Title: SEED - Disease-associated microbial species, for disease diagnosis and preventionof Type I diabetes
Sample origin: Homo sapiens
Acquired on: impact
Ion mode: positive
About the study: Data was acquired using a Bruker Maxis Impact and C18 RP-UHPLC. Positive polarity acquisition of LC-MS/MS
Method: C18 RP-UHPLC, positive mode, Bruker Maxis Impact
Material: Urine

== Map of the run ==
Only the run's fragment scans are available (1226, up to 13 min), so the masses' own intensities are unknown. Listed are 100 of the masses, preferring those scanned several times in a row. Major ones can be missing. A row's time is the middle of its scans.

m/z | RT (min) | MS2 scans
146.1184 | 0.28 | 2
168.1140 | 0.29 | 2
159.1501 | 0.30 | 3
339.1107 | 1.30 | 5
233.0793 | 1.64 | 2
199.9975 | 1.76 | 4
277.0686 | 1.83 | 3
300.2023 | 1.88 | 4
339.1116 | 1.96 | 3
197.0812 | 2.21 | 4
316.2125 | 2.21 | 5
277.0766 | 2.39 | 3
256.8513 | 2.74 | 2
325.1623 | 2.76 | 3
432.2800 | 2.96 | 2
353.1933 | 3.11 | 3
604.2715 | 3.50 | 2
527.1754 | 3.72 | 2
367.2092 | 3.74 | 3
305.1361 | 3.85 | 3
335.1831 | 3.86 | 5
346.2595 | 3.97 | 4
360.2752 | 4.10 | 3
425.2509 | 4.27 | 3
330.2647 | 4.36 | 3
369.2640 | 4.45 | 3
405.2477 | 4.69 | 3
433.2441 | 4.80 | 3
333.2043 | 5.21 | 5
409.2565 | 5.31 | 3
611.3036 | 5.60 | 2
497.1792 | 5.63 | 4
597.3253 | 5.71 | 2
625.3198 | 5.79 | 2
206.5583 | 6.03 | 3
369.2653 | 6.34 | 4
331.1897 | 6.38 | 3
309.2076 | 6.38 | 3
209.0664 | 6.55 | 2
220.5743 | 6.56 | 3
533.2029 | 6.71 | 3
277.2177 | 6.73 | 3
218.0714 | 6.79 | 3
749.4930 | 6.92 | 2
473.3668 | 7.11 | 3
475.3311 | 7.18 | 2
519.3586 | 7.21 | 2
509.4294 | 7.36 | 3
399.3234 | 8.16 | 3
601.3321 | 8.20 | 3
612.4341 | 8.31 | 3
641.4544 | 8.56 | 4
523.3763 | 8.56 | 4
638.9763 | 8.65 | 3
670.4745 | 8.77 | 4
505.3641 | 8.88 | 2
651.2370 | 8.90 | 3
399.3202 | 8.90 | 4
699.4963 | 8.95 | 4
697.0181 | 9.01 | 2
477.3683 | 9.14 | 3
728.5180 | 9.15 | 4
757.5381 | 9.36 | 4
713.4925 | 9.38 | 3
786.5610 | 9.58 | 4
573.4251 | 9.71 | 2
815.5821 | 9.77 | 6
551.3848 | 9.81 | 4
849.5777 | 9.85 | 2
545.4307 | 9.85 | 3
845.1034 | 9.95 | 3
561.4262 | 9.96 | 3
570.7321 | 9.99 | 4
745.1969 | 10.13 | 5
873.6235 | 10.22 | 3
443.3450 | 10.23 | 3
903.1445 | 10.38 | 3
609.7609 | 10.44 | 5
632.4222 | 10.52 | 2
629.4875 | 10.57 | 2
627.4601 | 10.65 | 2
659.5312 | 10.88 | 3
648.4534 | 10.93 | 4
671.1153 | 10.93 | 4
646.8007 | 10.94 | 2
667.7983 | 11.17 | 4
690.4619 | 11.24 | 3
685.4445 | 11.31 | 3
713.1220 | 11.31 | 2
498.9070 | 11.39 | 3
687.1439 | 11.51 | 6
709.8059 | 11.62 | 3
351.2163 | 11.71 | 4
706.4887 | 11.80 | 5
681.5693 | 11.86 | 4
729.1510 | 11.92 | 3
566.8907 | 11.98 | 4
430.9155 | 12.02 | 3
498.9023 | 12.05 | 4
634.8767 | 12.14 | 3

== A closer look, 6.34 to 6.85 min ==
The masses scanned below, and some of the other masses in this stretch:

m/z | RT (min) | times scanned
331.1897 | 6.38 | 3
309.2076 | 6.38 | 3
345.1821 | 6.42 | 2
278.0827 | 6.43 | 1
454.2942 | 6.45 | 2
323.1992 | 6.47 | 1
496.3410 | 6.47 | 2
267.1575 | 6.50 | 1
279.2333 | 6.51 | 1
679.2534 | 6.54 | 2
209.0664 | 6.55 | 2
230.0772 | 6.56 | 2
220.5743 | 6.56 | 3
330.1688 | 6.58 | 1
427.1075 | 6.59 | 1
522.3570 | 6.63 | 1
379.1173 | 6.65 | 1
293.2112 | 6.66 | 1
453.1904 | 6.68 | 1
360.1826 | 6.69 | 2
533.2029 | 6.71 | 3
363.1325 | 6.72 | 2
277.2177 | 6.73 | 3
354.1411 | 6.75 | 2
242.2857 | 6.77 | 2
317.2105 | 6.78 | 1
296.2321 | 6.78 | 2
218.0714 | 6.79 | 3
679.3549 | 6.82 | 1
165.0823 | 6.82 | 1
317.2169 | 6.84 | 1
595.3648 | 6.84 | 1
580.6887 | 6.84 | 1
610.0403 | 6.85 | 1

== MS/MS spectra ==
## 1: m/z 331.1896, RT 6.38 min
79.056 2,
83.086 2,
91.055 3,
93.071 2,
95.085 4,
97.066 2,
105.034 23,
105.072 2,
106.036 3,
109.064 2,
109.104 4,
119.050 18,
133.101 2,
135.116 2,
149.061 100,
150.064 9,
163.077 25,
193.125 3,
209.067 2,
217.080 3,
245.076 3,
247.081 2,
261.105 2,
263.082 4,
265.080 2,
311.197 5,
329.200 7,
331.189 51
[M+Na]+ of C18H28O4; best candidate, uncertain: 2-(2-heptoxyethoxy)ethyl benzoate, CCCCCCCOCCOCCOC(=O)c1ccccc1. Confidence 0.56.
Structure candidates for C18H28O4 [M+Na]+, most likely first:
- 2-(2-heptoxyethoxy)ethyl benzoate, CCCCCCCOCCOCCOC(=O)c1ccccc1 56%
- something else 44%
Peaks:
- 105.034: C7H5O+
- 119.050: C8H7O+
- 149.061: C9H9O2+
- 163.077: C10H11O2+
- 331.189: precursor

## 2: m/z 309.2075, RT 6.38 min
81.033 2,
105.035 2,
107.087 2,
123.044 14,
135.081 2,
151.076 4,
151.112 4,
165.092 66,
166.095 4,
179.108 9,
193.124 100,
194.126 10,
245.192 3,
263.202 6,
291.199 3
Elutes with scan 1, and the two masses fit one molecule, C18H28O4, as [M+Na]+ there and [M+H]+ here. So this ion is probably C18H29O4+.
Peaks:
- 123.044: C7H7O2+
- 165.092: C10H13O2+
- 179.108: C11H15O2+
- 193.124: C12H17O2+
- 263.202: C17H27O2+ loss of CH2O2

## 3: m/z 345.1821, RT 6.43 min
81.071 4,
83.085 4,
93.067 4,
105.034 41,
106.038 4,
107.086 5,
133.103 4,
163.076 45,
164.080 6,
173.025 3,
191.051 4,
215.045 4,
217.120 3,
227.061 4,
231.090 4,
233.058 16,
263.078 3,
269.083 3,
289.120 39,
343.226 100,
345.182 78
Ion C15H31NaO5P+, likely [M+Na]+ of C15H31O5P; structure open. A better scan would help confirm this. Confidence 0.72.
Structure candidates for C15H31O5P [M+Na]+, most likely first:
- butyl 3-dibutoxyphosphorylpropanoate, CCCCOC(=O)CCP(=O)(OCCCC)OCCCC 33%
- butyl 2-dibutoxyphosphorylpropanoate, CCCCOC(=O)C(C)P(=O)(OCCCC)OCCCC 5%
- something else 62%
Peaks:
- 81.071: C6H9+
- 105.034: C7H5O+
- 107.086: C8H11+
- 163.076: C10H11O2+
- 233.058: C7H15NaO5P+
- 289.120: C11H23NaO5P+ loss of C4H8
- 345.182: precursor

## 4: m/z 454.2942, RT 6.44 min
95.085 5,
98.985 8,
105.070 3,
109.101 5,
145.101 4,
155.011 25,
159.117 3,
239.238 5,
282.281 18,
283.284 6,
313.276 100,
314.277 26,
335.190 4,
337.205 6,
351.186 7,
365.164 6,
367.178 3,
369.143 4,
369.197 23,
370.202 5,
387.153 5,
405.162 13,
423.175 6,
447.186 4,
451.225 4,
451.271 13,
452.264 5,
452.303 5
LPE 16:0, C21H44NO7P, [M+H]+; lysophosphatidylethanolamine by its class-specific fragments. The spectrum gives chain length, not branching or attachment site.
Peaks:
- 95.085: C7H11+
- 98.985: H4O4P+
- 109.101: C8H13+
- 239.238: C16H31O+
- 282.281: C18H36NO+
- 313.276: C19H37O3+

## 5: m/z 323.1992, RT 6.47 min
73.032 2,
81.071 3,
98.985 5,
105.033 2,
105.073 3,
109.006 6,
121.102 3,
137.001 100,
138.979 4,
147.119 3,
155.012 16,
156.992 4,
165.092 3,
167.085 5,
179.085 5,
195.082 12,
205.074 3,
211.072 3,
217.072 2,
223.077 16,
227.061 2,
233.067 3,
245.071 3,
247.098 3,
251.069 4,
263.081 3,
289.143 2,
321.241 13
Comes out with scan 3, and together they fit one molecule, C15H31O5P, as [M+Na]+ there and [M+H]+ here. The ion is then C15H32O5P+.
Structure candidates for C15H31O5P [M+H]+, most likely first:
- butyl 3-dibutoxyphosphorylpropanoate, CCCCOC(=O)CCP(=O)(OCCCC)OCCCC 22%
- butyl 2-dibutoxyphosphorylpropanoate, CCCCOC(=O)C(C)P(=O)(OCCCC)OCCCC 4%
- something else 74%
Peaks:
- 98.985: H4O4P+
- 109.006: C2H6O3P+
- 137.001: C3H6O4P+
- 179.085: C7H16O3P+

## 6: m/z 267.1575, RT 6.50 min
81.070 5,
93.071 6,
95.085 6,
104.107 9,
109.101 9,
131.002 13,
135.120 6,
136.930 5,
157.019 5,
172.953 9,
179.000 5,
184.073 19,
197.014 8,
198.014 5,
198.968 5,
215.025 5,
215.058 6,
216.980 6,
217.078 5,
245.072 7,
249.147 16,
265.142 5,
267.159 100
Precursor loses H2O to 249.147. Fragments with one fitting formula: 104.107 C5H14NO+, 93.071 C7H9+. Commonly read as 104.107 (choline), though other structures fit. No confident formula. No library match.

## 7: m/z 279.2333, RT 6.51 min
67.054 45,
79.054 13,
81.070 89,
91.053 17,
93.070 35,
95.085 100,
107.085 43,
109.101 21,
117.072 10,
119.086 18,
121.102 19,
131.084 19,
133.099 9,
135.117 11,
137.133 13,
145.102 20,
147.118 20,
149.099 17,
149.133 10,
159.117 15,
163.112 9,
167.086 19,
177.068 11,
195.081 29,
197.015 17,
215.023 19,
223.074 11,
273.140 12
Probably FA 18:3, C18H30O2, as [M+H]+. Confidence 0.77.
Peaks:
- 67.054: C5H7+
- 79.054: C6H7+
- 81.070: C6H9+
- 91.053: C7H7+
- 93.070: C7H9+
- 95.085: C7H11+
- 107.085: C8H11+
- 109.101: C8H13+
- 117.072: C9H9+
- 119.086: C9H11+
- 121.102: C9H13+
- 131.084: C10H11+
- 135.117: C10H15+
- 137.133: C10H17+
- 145.102: C11H13+
- 147.118: C11H15+
- 149.133: C11H17+
- 163.112: C11H15O+

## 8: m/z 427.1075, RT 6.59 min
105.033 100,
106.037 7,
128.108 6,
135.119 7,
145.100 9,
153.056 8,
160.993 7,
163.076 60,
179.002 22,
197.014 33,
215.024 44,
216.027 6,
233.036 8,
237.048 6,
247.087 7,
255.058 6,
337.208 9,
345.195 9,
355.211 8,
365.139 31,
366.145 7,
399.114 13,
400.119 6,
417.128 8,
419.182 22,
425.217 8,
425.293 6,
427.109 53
Precursor loses CO to 399.114. Candidate ion formulas, none certain: C20H19N4O5S+ 0.09. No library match.

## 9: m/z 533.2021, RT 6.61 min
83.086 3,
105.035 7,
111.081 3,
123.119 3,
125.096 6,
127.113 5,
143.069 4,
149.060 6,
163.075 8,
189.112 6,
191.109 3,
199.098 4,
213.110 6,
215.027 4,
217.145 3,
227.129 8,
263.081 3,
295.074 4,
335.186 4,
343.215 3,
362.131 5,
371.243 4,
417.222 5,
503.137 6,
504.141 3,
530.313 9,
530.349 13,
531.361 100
Tentative composition C26H26FN8O4+. The call may need more than this one scan. Much of the strong signal is not assigned to this ion.

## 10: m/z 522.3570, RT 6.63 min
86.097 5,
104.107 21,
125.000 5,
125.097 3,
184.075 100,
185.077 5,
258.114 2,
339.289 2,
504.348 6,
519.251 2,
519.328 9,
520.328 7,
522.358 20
[M+H]+ of LPC 18:1, C26H52NO7P (rule-based lipid annotation).
Peaks:
- 86.097: C5H12N+
- 104.107: C5H14NO+
- 125.000: C2H6O4P+
- 504.348: C26H51NO6P+ loss of H2O
- 522.358: precursor

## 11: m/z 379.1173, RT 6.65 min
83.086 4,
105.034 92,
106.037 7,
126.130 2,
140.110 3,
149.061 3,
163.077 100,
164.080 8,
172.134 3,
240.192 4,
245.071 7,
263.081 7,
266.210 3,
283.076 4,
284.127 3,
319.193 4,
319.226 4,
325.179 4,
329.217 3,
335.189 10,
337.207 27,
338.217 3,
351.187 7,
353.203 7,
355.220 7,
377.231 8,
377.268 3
Ion C20H20NaO6+, likely [M+Na]+ of C20H20O6; structure open. Confidence 0.75. Likely class: Benzene and substituted derivatives. A better scan would help confirm this.
Peaks:
- 83.086: C6H11+
- 105.034: C7H5O+
- 163.077: C10H11O2+

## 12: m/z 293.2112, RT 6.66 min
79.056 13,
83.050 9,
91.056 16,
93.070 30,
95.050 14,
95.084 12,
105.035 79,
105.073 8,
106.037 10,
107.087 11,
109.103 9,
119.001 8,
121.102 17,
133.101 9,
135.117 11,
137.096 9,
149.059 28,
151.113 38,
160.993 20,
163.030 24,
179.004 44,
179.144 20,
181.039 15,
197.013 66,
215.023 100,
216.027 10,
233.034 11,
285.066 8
Fragments with one fitting formula: 109.103 C8H13+, 107.087 C8H11+, 79.056 C6H7+. No confident formula. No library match.

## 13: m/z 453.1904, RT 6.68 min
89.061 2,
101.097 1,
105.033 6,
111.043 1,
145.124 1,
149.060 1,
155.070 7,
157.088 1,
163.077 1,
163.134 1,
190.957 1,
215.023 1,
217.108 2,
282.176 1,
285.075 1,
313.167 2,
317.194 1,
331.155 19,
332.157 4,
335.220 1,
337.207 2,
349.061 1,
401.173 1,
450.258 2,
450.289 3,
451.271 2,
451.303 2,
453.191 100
Tentative composition C24H30NaO7+. A better scan would help confirm this. Confidence 0.69.
Structure candidates for C24H30O7 [M+Na]+, most likely first:
- CC(COCCOCCOCC(C)OC(=O)c1ccccc1)OC(=O)c1ccccc1 16%
- something else 84%
Peaks:
- 101.097: C6H13O+
- 145.124: C8H17O2+
- 149.060: C9H9O2+
- 155.070: C8H11O3+
- 157.088: C8H13O3+
- 163.077: C10H11O2+
- 163.134: C8H19O3+
- 217.108: C10H17O5+
- 313.167: C16H25O6+
- 317.194: C23H25O+
- 453.191: precursor

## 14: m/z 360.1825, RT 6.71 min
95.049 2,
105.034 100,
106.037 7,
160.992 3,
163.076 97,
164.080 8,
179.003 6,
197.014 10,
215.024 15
[M+NH4]+ of C20H22O5; best candidate, uncertain: Di(propylene glycol) dibenzoate, CC(COCC(C)OC(=O)c1ccccc1)OC(=O)c1ccccc1. Confidence 0.62.
Structure candidates for C20H22O5 [M+NH4]+, most likely first:
- Di(propylene glycol) dibenzoate, CC(COCC(C)OC(=O)c1ccccc1)OC(=O)c1ccccc1 62%
- 2-(2-benzoyloxypropoxy)propyl benzoate, CC(COC(=O)c1ccccc1)OCC(C)OC(=O)c1ccccc1 14%
- 2-(1-benzoyloxypropan-2-yloxy)propyl benzoate, CC(COC(=O)c1ccccc1)OC(C)COC(=O)c1ccccc1 6%
- 3-(3-benzoyloxypropoxy)propyl benzoate, O=C(OCCCOCCCOC(=O)c1ccccc1)c1ccccc1 4%
- something else 14%
Peaks:
- 105.034: C7H5O+
- 163.076: C10H11O2+

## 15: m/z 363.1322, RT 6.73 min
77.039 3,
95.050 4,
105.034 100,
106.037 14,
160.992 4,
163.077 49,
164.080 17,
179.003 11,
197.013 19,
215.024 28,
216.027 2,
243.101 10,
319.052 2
Candidate ion formulas, none certain: C14H24N2O7P+ 0.16. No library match.

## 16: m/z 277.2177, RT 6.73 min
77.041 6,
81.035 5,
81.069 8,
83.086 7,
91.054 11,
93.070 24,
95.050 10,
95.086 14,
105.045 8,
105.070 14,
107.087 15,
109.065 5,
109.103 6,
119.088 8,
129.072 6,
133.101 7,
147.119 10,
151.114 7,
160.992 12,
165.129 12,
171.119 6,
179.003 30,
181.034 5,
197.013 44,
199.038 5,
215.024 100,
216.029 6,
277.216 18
Tentative composition C18H29O2+. Much of the strong signal is not assigned to this ion.

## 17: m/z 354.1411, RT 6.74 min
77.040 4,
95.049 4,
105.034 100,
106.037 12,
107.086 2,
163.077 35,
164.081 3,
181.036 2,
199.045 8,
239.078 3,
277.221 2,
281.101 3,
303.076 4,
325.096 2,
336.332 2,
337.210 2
No confident formula. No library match.

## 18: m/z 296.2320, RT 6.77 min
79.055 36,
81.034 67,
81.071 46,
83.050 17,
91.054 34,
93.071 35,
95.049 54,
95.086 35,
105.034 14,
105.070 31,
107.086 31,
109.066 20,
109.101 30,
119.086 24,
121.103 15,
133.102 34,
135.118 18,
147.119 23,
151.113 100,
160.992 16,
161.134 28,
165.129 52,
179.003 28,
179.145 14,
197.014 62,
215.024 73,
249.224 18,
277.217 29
Tentatively the lipid FA 18:3;O (C18H30O3, [M+H]+). What was isolated is the M+1 isotope of that ion. Confidence 0.62.

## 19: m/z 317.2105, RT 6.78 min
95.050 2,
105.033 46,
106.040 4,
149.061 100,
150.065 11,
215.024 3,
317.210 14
Tentatively the lipid FA 18:3;O (C18H30O3, [M+Na]+). This ion alone may not settle the call. Confidence 0.58.
Peaks:
- 105.033: C7H5O+
- 149.061: C9H9O2+
- 317.210: precursor

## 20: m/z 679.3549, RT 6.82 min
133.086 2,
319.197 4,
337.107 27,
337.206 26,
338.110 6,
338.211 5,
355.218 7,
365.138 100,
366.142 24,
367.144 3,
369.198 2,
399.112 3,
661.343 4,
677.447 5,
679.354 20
Candidate ion formulas, none certain: C36H55O10S+ 0.10. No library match.

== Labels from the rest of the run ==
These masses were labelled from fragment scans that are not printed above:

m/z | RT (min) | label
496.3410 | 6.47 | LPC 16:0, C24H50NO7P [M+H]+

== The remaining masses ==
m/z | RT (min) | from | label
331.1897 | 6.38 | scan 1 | tentatively 2-(2-heptoxyethoxy)ethyl benzoate, C18H28O4 [M+Na]+, usually a lab contaminant
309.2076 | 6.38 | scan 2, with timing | probably [M+H]+ of the molecule that gives 331.1897 (tentatively 2-(2-heptoxyethoxy)ethyl benzoate), usually a lab contaminant
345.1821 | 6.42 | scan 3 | probably C15H31O5P [M+Na]+
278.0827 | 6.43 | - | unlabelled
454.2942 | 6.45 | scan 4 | LPE 16:0, C21H44NO7P [M+H]+
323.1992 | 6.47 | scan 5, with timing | tentatively C15H32O5P+, though it may just be [M+2Na-H]+ of the molecule that gives 279.2333 (likely FA 18:3)
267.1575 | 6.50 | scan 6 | unlabelled
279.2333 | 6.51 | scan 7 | likely FA 18:3, C18H30O2 [M+H]+
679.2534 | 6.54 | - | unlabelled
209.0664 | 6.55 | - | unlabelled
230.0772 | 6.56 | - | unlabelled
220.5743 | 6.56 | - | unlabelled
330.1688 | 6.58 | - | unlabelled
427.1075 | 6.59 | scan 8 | unlabelled
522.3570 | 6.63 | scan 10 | LPC 18:1, C26H52NO7P [M+H]+
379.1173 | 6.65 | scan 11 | probably C20H20O6 [M+Na]+
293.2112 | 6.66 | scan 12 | unlabelled
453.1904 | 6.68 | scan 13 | tentatively C24H30NaO7+
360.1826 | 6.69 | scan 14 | tentatively Di(propylene glycol) dibenzoate, C20H22O5 [M+NH4]+, usually a lab contaminant
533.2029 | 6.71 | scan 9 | tentatively C26H26FN8O4+ (the spectrum may be mixed)
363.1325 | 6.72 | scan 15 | unlabelled
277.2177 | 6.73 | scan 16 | tentatively C18H29O2+ (the spectrum may be mixed)
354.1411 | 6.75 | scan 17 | unlabelled
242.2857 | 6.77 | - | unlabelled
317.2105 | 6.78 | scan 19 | tentatively FA 18:3;O, C18H30O3 [M+Na]+
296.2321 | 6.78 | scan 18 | perhaps an isotope peak of C18H31O3+
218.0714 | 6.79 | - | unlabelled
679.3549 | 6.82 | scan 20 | unlabelled
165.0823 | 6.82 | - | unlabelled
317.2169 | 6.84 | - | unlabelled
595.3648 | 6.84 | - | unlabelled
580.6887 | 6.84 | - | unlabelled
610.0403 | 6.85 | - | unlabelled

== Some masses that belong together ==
- At 6.38 min, 2 masses probably come from one molecule, tentatively 2-(2-heptoxyethoxy)ethyl benzoate (C18H28O4), usually a lab contaminant: 331.1897 [M+Na]+ and 309.2076 [M+H]+.